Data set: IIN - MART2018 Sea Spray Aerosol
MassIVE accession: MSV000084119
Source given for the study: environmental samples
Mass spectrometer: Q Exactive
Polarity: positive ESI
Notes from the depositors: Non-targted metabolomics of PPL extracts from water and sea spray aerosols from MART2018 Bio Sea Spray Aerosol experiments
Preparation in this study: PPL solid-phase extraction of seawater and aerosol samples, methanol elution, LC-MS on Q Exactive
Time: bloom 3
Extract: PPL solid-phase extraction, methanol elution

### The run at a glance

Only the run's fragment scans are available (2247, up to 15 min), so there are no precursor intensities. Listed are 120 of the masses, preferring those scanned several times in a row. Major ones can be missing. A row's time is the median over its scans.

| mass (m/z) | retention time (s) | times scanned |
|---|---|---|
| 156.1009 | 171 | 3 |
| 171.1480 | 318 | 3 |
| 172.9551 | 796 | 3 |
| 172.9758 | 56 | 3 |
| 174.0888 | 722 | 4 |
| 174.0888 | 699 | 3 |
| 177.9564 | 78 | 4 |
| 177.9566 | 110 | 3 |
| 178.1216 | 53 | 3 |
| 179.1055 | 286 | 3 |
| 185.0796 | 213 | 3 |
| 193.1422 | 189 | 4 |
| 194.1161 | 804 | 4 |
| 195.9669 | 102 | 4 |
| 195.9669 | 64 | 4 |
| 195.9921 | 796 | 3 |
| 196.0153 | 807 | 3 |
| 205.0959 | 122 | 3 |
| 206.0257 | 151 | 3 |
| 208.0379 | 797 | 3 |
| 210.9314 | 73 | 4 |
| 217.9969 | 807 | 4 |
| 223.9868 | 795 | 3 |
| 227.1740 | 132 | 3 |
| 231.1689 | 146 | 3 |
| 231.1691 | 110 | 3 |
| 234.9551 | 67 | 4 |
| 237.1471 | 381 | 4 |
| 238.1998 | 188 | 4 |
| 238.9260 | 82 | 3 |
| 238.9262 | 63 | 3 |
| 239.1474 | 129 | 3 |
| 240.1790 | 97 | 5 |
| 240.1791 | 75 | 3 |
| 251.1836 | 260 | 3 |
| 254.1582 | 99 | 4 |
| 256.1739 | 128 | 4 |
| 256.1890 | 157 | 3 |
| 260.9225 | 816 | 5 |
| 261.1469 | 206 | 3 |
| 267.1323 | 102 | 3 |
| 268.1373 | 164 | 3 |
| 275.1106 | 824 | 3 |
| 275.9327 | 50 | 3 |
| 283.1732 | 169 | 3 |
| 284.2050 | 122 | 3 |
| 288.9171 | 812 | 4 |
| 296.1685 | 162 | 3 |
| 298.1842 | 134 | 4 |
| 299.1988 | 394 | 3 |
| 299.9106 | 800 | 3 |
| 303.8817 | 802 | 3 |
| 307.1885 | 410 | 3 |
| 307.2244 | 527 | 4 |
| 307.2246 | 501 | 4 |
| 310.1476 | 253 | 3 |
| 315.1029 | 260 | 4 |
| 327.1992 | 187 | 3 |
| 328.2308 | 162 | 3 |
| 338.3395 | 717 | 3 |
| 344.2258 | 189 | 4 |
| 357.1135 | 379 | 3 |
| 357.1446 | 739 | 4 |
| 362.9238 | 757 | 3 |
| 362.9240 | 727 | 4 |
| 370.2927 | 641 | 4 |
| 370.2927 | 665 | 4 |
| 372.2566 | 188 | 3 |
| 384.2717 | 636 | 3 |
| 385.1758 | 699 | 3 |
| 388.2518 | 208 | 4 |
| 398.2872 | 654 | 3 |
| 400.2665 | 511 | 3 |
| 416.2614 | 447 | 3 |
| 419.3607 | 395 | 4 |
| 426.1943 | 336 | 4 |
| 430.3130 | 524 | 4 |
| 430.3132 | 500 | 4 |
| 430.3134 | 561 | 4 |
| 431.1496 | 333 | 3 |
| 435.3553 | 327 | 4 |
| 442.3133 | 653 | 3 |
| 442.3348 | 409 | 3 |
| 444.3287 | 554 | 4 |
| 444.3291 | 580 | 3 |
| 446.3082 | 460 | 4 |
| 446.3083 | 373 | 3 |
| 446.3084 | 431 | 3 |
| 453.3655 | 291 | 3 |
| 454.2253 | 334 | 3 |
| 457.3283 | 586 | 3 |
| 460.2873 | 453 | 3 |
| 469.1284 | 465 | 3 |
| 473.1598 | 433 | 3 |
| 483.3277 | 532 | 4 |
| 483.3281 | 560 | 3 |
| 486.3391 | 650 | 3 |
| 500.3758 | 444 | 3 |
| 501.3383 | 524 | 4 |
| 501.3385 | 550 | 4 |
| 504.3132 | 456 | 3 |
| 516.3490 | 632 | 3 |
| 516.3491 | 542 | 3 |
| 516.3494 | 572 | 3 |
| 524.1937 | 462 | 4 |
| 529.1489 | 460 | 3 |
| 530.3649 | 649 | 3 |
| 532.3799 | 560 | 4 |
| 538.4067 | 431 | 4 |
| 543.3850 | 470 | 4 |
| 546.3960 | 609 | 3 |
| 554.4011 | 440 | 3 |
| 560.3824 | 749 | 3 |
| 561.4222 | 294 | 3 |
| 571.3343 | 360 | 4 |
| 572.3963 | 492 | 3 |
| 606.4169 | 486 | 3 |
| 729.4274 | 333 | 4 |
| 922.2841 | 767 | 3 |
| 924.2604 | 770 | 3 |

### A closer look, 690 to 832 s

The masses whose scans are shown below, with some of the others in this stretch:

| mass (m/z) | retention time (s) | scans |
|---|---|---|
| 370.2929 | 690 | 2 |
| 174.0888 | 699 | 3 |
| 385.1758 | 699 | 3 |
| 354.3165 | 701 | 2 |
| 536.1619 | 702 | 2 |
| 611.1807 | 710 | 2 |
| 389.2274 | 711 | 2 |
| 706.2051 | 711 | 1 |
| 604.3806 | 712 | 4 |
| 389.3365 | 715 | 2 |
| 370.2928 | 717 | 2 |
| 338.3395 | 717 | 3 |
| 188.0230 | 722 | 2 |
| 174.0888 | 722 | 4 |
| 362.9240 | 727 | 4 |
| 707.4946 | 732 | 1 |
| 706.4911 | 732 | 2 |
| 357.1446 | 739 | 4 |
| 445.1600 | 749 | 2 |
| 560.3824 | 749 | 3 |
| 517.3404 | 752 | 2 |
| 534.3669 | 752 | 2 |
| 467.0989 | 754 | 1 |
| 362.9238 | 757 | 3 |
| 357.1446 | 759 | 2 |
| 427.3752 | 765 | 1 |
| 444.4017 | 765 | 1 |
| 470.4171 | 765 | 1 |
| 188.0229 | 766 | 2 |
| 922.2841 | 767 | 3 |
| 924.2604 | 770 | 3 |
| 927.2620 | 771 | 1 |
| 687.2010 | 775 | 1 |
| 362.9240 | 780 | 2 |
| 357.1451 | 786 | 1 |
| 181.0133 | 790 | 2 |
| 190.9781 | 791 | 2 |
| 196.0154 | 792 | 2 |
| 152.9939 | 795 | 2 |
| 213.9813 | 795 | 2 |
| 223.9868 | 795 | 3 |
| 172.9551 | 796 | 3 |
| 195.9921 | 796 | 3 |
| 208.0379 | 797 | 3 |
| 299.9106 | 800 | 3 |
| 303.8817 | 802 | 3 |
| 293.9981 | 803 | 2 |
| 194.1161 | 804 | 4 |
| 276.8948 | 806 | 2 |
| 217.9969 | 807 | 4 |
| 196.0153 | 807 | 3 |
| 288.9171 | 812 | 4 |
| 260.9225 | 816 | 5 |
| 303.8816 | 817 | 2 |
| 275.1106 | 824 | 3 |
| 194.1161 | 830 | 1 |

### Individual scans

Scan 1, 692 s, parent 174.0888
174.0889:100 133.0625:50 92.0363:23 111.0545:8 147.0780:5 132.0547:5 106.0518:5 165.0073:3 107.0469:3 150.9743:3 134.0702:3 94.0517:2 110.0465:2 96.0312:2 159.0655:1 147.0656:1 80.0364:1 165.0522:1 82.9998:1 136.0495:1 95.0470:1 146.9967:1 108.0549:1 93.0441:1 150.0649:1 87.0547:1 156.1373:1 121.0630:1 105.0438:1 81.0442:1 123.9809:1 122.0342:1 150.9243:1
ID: Losses from the precursor: HCN to 147.0780. Fragments with one fitting formula: 134.0702 C7H8N3+, 132.0547 C7H6N3+.

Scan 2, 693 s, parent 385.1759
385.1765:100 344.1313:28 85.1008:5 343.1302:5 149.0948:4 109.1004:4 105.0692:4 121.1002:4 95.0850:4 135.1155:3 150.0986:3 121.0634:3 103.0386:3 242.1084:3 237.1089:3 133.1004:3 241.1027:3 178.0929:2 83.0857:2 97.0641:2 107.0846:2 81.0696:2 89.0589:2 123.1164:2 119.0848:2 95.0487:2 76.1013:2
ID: Losses from the precursor: C3H6 to 343.1302. Fragments with one fitting formula: 149.0948 C10H13O+, 135.1155 C10H15+, 133.1004 C10H13+, 123.1164 C9H15+, 121.1002 C9H13+, 119.0848 C9H11+, 109.1004 C8H13+, 107.0846 C8H11+, 105.0692 C8H9+, 103.0386 C4H7O3+, 97.0641 C6H9O+, 95.0850 C7H11+, 95.0487 C6H7O+, 89.0589 C4H9O2+, 85.1008 C6H13+, 81.0696 C6H9+.

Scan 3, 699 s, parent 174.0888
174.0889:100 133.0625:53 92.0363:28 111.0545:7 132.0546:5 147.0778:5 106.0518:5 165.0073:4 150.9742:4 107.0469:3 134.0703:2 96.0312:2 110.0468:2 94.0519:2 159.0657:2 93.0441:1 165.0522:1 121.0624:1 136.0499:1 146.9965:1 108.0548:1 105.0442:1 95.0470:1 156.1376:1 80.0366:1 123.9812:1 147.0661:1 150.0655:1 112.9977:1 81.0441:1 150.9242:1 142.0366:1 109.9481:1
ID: Fragments with one fitting formula: 132.0546 C7H6N3+.

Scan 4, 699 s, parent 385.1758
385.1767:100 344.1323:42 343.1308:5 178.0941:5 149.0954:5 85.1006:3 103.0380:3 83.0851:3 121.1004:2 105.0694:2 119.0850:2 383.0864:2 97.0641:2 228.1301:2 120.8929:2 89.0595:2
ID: Fragments with one fitting formula: 149.0954 C10H13O+, 121.1004 C9H13+, 119.0850 C9H11+, 105.0694 C8H9+, 103.0380 C4H7O3+, 85.1006 C6H13+, 83.0851 C6H11+.

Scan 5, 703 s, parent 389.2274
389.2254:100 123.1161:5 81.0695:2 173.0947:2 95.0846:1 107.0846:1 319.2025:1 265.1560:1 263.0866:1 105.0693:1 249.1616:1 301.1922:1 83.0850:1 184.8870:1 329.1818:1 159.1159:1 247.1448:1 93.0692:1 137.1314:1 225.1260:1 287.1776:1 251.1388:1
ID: Tentative composition C21H34NaO5+.
Annotated peaks:
  389.2254 C21H34NaO5+ (precursor)
  265.1560 C19H21O+
  263.0866 C12H16NaO5+ (C9H18 lost)
  249.1616 C19H21+
  173.0947 C12H13O+
  159.1159 C12H15+
  137.1314 C10H17+
  123.1161 C9H15+
  107.0846 C8H11+
  105.0693 C8H9+
  95.0846 C7H11+
  93.0692 C7H9+
  83.0850 C6H11+
  81.0695 C6H9+

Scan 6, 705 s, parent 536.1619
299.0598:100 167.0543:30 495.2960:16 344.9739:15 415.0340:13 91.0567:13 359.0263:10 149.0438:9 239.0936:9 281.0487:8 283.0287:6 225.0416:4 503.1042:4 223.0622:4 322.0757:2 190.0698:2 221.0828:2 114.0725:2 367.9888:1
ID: Reads as siloxane background ion.

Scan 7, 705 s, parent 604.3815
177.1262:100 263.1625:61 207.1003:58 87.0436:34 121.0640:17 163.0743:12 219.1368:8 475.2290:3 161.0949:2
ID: [M+NH4]+ of C34H50O8, probably Cc1cc(CCC(=O)OCCOCCOCCOC(=O)CCc2cc(C)c(O)c(C(C)(C)C)c2)cc(C(C)(C)C)c1O.
Annotated peaks:
  263.1625 C16H23O3+ (piece *CCOC(=O)CCc1cc(C)c(O)c(C(C)(C)C)c1)
  219.1368 C14H19O2+ (piece *C(=O)CCc1cc(C)c(O)c(C(C)(C)C)c1)
  207.1003 C12H15O3+
  177.1262 C12H17O+ (piece *Cc1cc(C)c(O)c(C(C)(C)C)c1)
  163.0743 C10H11O2+
  121.0640 C8H9O+
  87.0436 C4H7O2+
Ranked candidates for C34H50O8 [M+NH4]+:
  Cc1cc(CCC(=O)OCCOCCOCCOC(=O)CCc2cc(C)c(O)c(C(C)(C)C)c2)cc(C(C)(C)C)c1O, p=85%
  not listed, p=15%

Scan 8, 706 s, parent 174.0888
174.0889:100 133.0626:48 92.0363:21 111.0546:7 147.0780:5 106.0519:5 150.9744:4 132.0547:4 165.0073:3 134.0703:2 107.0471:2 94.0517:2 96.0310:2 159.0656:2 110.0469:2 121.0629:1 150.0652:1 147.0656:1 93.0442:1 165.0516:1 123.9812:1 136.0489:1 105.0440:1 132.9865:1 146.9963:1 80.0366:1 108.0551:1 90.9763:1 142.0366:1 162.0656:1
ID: Losses from the precursor: HCN to 147.0780. Fragments with one fitting formula: 132.0547 C7H6N3+.

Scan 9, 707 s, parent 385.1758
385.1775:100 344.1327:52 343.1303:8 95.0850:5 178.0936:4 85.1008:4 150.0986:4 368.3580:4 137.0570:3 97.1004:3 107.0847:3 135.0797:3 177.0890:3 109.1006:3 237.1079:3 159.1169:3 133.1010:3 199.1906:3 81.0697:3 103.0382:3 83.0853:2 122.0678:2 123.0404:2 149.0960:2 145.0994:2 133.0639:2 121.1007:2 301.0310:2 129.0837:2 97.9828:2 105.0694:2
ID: Losses from the precursor: C3H6 to 343.1303. Fragments with one fitting formula: 135.0797 C9H11O+, 109.1006 C8H13+, 107.0847 C8H11+, 97.1004 C7H13+, 95.0850 C7H11+, 85.1008 C6H13+.

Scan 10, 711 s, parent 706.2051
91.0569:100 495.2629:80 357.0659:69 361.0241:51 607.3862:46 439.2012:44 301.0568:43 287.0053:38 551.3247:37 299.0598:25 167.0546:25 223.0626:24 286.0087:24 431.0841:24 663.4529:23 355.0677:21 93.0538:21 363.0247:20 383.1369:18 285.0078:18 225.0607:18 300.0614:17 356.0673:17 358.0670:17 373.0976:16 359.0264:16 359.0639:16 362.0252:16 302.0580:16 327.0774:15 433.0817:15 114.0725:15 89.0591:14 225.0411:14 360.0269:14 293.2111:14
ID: Fragments with one fitting formula: 93.0538 C3H9O3+, 89.0591 C4H9O2+.

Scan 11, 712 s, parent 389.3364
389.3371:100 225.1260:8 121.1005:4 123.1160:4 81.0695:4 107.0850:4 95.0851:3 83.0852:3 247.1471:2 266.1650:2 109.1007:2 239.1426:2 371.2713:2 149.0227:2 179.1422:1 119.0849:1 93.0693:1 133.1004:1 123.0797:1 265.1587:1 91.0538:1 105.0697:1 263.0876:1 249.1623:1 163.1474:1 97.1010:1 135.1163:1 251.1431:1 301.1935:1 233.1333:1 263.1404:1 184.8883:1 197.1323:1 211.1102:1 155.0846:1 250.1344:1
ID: Fragments with one fitting formula: 163.1474 C12H19+, 155.0846 C12H11+, 135.1163 C10H15+, 133.1004 C10H13+, 123.1160 C9H15+, 123.0797 C8H11O+, 121.1005 C9H13+, 119.0849 C9H11+, 109.1007 C8H13+, 107.0850 C8H11+, 105.0697 C8H9+, 97.1010 C7H13+, 95.0851 C7H11+, 93.0693 C7H9+, 91.0538 C7H7+, 83.0852 C6H11+, 81.0695 C6H9+. Possible markers: 91.0538 (benzyl or tropylium).

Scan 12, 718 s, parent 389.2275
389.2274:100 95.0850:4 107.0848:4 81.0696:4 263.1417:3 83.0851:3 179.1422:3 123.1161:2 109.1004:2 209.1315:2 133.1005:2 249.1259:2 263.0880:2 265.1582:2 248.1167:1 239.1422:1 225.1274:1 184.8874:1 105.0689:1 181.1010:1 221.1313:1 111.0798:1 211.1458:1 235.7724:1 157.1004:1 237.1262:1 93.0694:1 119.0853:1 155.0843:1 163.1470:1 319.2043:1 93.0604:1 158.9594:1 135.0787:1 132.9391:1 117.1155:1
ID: Tentative composition C21H34NaO5+.
Annotated peaks:
  389.2274 C21H34NaO5+ (precursor)
  263.0880 C12H16NaO5+ (C9H18 lost)
  211.1458 C16H19+
  209.1315 C16H17+
  179.1422 C12H19O+
  163.1470 C12H19+
  157.1004 C12H13+
  155.0843 C12H11+
  135.0787 C9H11O+
  133.1005 C10H13+
  123.1161 C9H15+
  119.0853 C9H11+
  111.0798 C7H11O+
  109.1004 C8H13+
  107.0848 C8H11+
  105.0689 C8H9+
  95.0850 C7H11+
  93.0694 C7H9+
  83.0851 C6H11+
  81.0696 C6H9+

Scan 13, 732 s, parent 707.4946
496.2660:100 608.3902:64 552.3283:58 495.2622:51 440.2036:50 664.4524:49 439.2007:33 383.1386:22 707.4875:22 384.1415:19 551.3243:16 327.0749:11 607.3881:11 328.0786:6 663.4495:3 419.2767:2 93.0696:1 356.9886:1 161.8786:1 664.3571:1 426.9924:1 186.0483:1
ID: Tentative formulas, best first: C43H67N2O6+, score 0.29.

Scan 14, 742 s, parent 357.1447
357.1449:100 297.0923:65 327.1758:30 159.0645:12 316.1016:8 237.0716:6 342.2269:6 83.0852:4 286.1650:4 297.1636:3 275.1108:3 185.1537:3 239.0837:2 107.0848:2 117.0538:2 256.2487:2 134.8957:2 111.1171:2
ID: Fragments with one fitting formula: 159.0645 C7H11O4+, 83.0852 C6H11+.

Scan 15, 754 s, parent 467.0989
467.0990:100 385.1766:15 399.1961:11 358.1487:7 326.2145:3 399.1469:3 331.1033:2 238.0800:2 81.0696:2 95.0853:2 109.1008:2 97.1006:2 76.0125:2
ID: Fragments with one fitting formula: 109.1008 C8H13+, 97.1006 C7H13+, 95.0853 C7H11+, 81.0696 C6H9+.

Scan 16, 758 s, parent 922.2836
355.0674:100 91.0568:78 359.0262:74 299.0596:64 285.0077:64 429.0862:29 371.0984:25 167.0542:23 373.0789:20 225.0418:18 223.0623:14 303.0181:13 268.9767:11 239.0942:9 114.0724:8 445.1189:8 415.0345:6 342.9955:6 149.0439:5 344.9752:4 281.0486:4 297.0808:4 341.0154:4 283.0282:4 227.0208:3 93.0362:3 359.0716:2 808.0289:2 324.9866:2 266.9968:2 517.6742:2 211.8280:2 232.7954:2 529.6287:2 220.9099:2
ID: Reads as siloxane background ion.

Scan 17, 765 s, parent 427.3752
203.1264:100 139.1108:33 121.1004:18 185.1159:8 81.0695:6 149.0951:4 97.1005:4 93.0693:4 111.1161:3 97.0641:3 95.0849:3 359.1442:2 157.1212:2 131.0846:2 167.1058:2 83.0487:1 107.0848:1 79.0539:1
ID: C26H51O4+; most likely C26H50O4 as [M+H]+. No structure assigned.
Annotated peaks:
  203.1264 C10H19O4+
  185.1159 C10H17O3+
  139.1108 C9H15O+
  121.1004 C9H13+
  81.0695 C6H9+
Ranked candidates for C26H50O4 [M+H]+:
  bis (2ethylhexyl) sebacate, CCCCC(CC)COC(=O)CCCCCCCCC(=O)OCC(CC)CCCC, p=23%
  Dioctyl sebacate, CCCCCCCCOC(=O)CCCCCCCCC(=O)OCCCCCCCC, p=9%
  10-O-(2-ethylhexyl) 1-O-octyl decanedioate, CCCCCCCCOC(=O)CCCCCCCCC(=O)OCC(CC)CCCC, p=5%
  bis(6-methylheptyl) decanedioate, CC(C)CCCCCOC(=O)CCCCCCCCC(=O)OCCCCCC(C)C, p=4%
  not listed, p=59%

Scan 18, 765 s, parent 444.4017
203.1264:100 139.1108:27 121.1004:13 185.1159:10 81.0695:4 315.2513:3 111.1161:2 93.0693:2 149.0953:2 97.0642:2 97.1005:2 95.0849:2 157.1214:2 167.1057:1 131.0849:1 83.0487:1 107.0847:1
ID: Comes out with scan 17, and the two masses fit one molecule, C26H50O4, as [M+H]+ there and [M+NH4]+ here. The ion is then C26H54NO4+.
Annotated peaks:
  203.1264 C10H19O4+
  185.1159 C10H17O3+
  139.1108 C9H15O+
  121.1004 C9H13+
  81.0695 C6H9+

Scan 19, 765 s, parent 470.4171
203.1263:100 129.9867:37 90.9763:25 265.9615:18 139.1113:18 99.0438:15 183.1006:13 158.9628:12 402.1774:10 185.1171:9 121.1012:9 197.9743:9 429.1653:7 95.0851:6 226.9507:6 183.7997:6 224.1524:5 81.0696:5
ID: C28H56NO4+; most likely C28H52O4 as [M+NH4]+. No structure assigned.
Annotated peaks:
  203.1263 C10H19O4+
  183.1006 C10H15O3+
  139.1113 C9H15O+
  121.1012 C9H13+
  99.0438 C5H7O2+
  95.0851 C7H11+
  81.0696 C6H9+
Ranked candidates for C28H52O4 [M+NH4]+:
  10-[(Z)-octadec-9-enoxy]-10-oxodecanoic acid, CCCCCCCCC=CCCCCCCCCOC(=O)CCCCCCCCC(=O)O, p=8%
  10-O-[(E)-dec-4-enyl] 1-O-octyl decanedioate, CCCCCC=CCCCOC(=O)CCCCCCCCC(=O)OCCCCCCCC, p=7%
  not listed, p=85%

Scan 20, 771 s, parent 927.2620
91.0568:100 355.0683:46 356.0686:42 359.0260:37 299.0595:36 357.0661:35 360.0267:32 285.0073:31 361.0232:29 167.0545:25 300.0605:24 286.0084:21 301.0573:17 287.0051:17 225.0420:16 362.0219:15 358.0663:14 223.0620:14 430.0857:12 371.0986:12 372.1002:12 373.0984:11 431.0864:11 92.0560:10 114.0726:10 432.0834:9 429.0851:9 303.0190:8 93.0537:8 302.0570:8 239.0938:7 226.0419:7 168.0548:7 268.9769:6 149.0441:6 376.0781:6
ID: Fragments with one fitting formula: 168.0548 C10H6N3+, 93.0537 C3H9O3+.

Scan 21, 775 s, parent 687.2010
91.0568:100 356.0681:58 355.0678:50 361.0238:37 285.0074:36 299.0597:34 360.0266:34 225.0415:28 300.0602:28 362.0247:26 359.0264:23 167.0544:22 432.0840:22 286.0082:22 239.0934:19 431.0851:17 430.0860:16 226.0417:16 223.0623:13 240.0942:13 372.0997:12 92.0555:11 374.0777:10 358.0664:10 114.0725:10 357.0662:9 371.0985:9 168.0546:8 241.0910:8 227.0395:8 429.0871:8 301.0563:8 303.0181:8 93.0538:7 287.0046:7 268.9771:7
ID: Fragments with one fitting formula: 168.0546 C10H6N3+, 93.0538 C3H9O3+.

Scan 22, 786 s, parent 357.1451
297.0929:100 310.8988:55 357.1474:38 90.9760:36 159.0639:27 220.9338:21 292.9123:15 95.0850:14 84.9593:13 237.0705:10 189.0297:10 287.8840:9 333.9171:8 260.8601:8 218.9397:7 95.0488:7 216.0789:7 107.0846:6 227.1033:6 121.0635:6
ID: Fragments with one fitting formula: 159.0639 C7H11O4+, 121.0635 C8H9O+, 107.0846 C8H11+, 95.0850 C7H11+, 95.0488 C6H7O+.

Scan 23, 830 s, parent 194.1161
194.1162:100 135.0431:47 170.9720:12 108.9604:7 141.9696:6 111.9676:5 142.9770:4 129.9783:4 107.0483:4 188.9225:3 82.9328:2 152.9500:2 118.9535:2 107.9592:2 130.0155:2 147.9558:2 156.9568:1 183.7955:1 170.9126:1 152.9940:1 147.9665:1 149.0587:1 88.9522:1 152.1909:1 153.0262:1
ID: The ion is C11H16NO2+.
Annotated peaks:
  194.1162 C11H16NO2+ (precursor)
  135.0431 C8H7O2+ (C3H9N lost)
  107.0483 C7H7O+ (C4H9NO lost)
Ranked candidates for C11H16NO2 [M]+:
  (4-carboxyphenyl)methyl-trimethylazanium, C[N+](C)(C)Cc1ccc(C(=O)O)cc1, p=29%
  not listed, p=71%

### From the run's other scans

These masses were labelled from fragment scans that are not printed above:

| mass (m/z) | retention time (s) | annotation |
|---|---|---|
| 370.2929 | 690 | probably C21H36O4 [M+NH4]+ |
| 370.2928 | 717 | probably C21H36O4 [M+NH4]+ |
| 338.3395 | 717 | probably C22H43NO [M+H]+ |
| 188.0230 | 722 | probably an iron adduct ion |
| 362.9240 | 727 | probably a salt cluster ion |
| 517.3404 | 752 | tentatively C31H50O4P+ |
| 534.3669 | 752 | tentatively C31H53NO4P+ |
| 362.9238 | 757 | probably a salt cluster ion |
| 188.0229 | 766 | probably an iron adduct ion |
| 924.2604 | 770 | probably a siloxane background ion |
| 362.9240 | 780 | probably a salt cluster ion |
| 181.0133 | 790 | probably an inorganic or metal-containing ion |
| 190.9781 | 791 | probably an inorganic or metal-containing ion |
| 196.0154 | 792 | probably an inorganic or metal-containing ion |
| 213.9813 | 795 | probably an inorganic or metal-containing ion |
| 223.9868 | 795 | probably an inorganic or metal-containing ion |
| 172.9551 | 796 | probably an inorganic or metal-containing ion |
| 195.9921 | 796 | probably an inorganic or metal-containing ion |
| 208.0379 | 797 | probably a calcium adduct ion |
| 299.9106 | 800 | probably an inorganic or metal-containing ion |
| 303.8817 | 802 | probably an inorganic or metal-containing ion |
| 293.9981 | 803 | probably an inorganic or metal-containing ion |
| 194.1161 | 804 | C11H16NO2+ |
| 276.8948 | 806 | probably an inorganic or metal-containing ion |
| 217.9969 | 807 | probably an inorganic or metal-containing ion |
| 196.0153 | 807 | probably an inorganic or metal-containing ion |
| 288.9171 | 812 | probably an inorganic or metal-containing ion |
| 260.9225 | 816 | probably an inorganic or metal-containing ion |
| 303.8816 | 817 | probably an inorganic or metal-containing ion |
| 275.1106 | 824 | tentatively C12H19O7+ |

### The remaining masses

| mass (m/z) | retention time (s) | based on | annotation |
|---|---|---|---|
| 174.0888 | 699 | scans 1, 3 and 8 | unlabelled |
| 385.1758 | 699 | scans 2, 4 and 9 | unlabelled |
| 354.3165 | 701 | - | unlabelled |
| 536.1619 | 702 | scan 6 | probably a siloxane background ion |
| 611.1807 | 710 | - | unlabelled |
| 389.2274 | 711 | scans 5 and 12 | tentatively C21H34NaO5+ |
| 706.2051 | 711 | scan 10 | unlabelled |
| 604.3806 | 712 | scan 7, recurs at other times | likely Cc1cc(CCC(=O)OCCOCCOCCOC(=O)CCc2cc(C)c(O)c(C(C)(C)C)c2)cc(C(C)(C)C)c1O, C34H50O8 [M+NH4]+, usually a lab contaminant (perhaps background, or a peak's tail) |
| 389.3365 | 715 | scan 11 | unlabelled |
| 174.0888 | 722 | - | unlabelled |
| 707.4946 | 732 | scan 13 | unlabelled |
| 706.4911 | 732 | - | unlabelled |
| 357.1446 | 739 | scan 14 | unlabelled |
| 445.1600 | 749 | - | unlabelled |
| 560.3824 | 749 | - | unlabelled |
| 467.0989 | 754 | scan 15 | unlabelled |
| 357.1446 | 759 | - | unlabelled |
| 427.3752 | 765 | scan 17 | probably C26H50O4 [M+H]+ |
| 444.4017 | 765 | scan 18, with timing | probably [M+NH4]+ of the molecule that gives 427.3752 (C26H50O4) |
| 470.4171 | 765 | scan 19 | probably C28H52O4 [M+NH4]+ |
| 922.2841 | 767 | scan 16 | probably a siloxane background ion |
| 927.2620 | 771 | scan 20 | unlabelled |
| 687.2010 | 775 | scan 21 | unlabelled |
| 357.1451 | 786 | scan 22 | unlabelled |
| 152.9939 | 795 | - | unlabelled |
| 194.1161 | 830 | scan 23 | C11H16NO2+ |

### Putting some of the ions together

- At 765 s, 2 masses probably come from one molecule, C26H50O4: 427.3752 [M+H]+ and 444.4017 [M+NH4]+.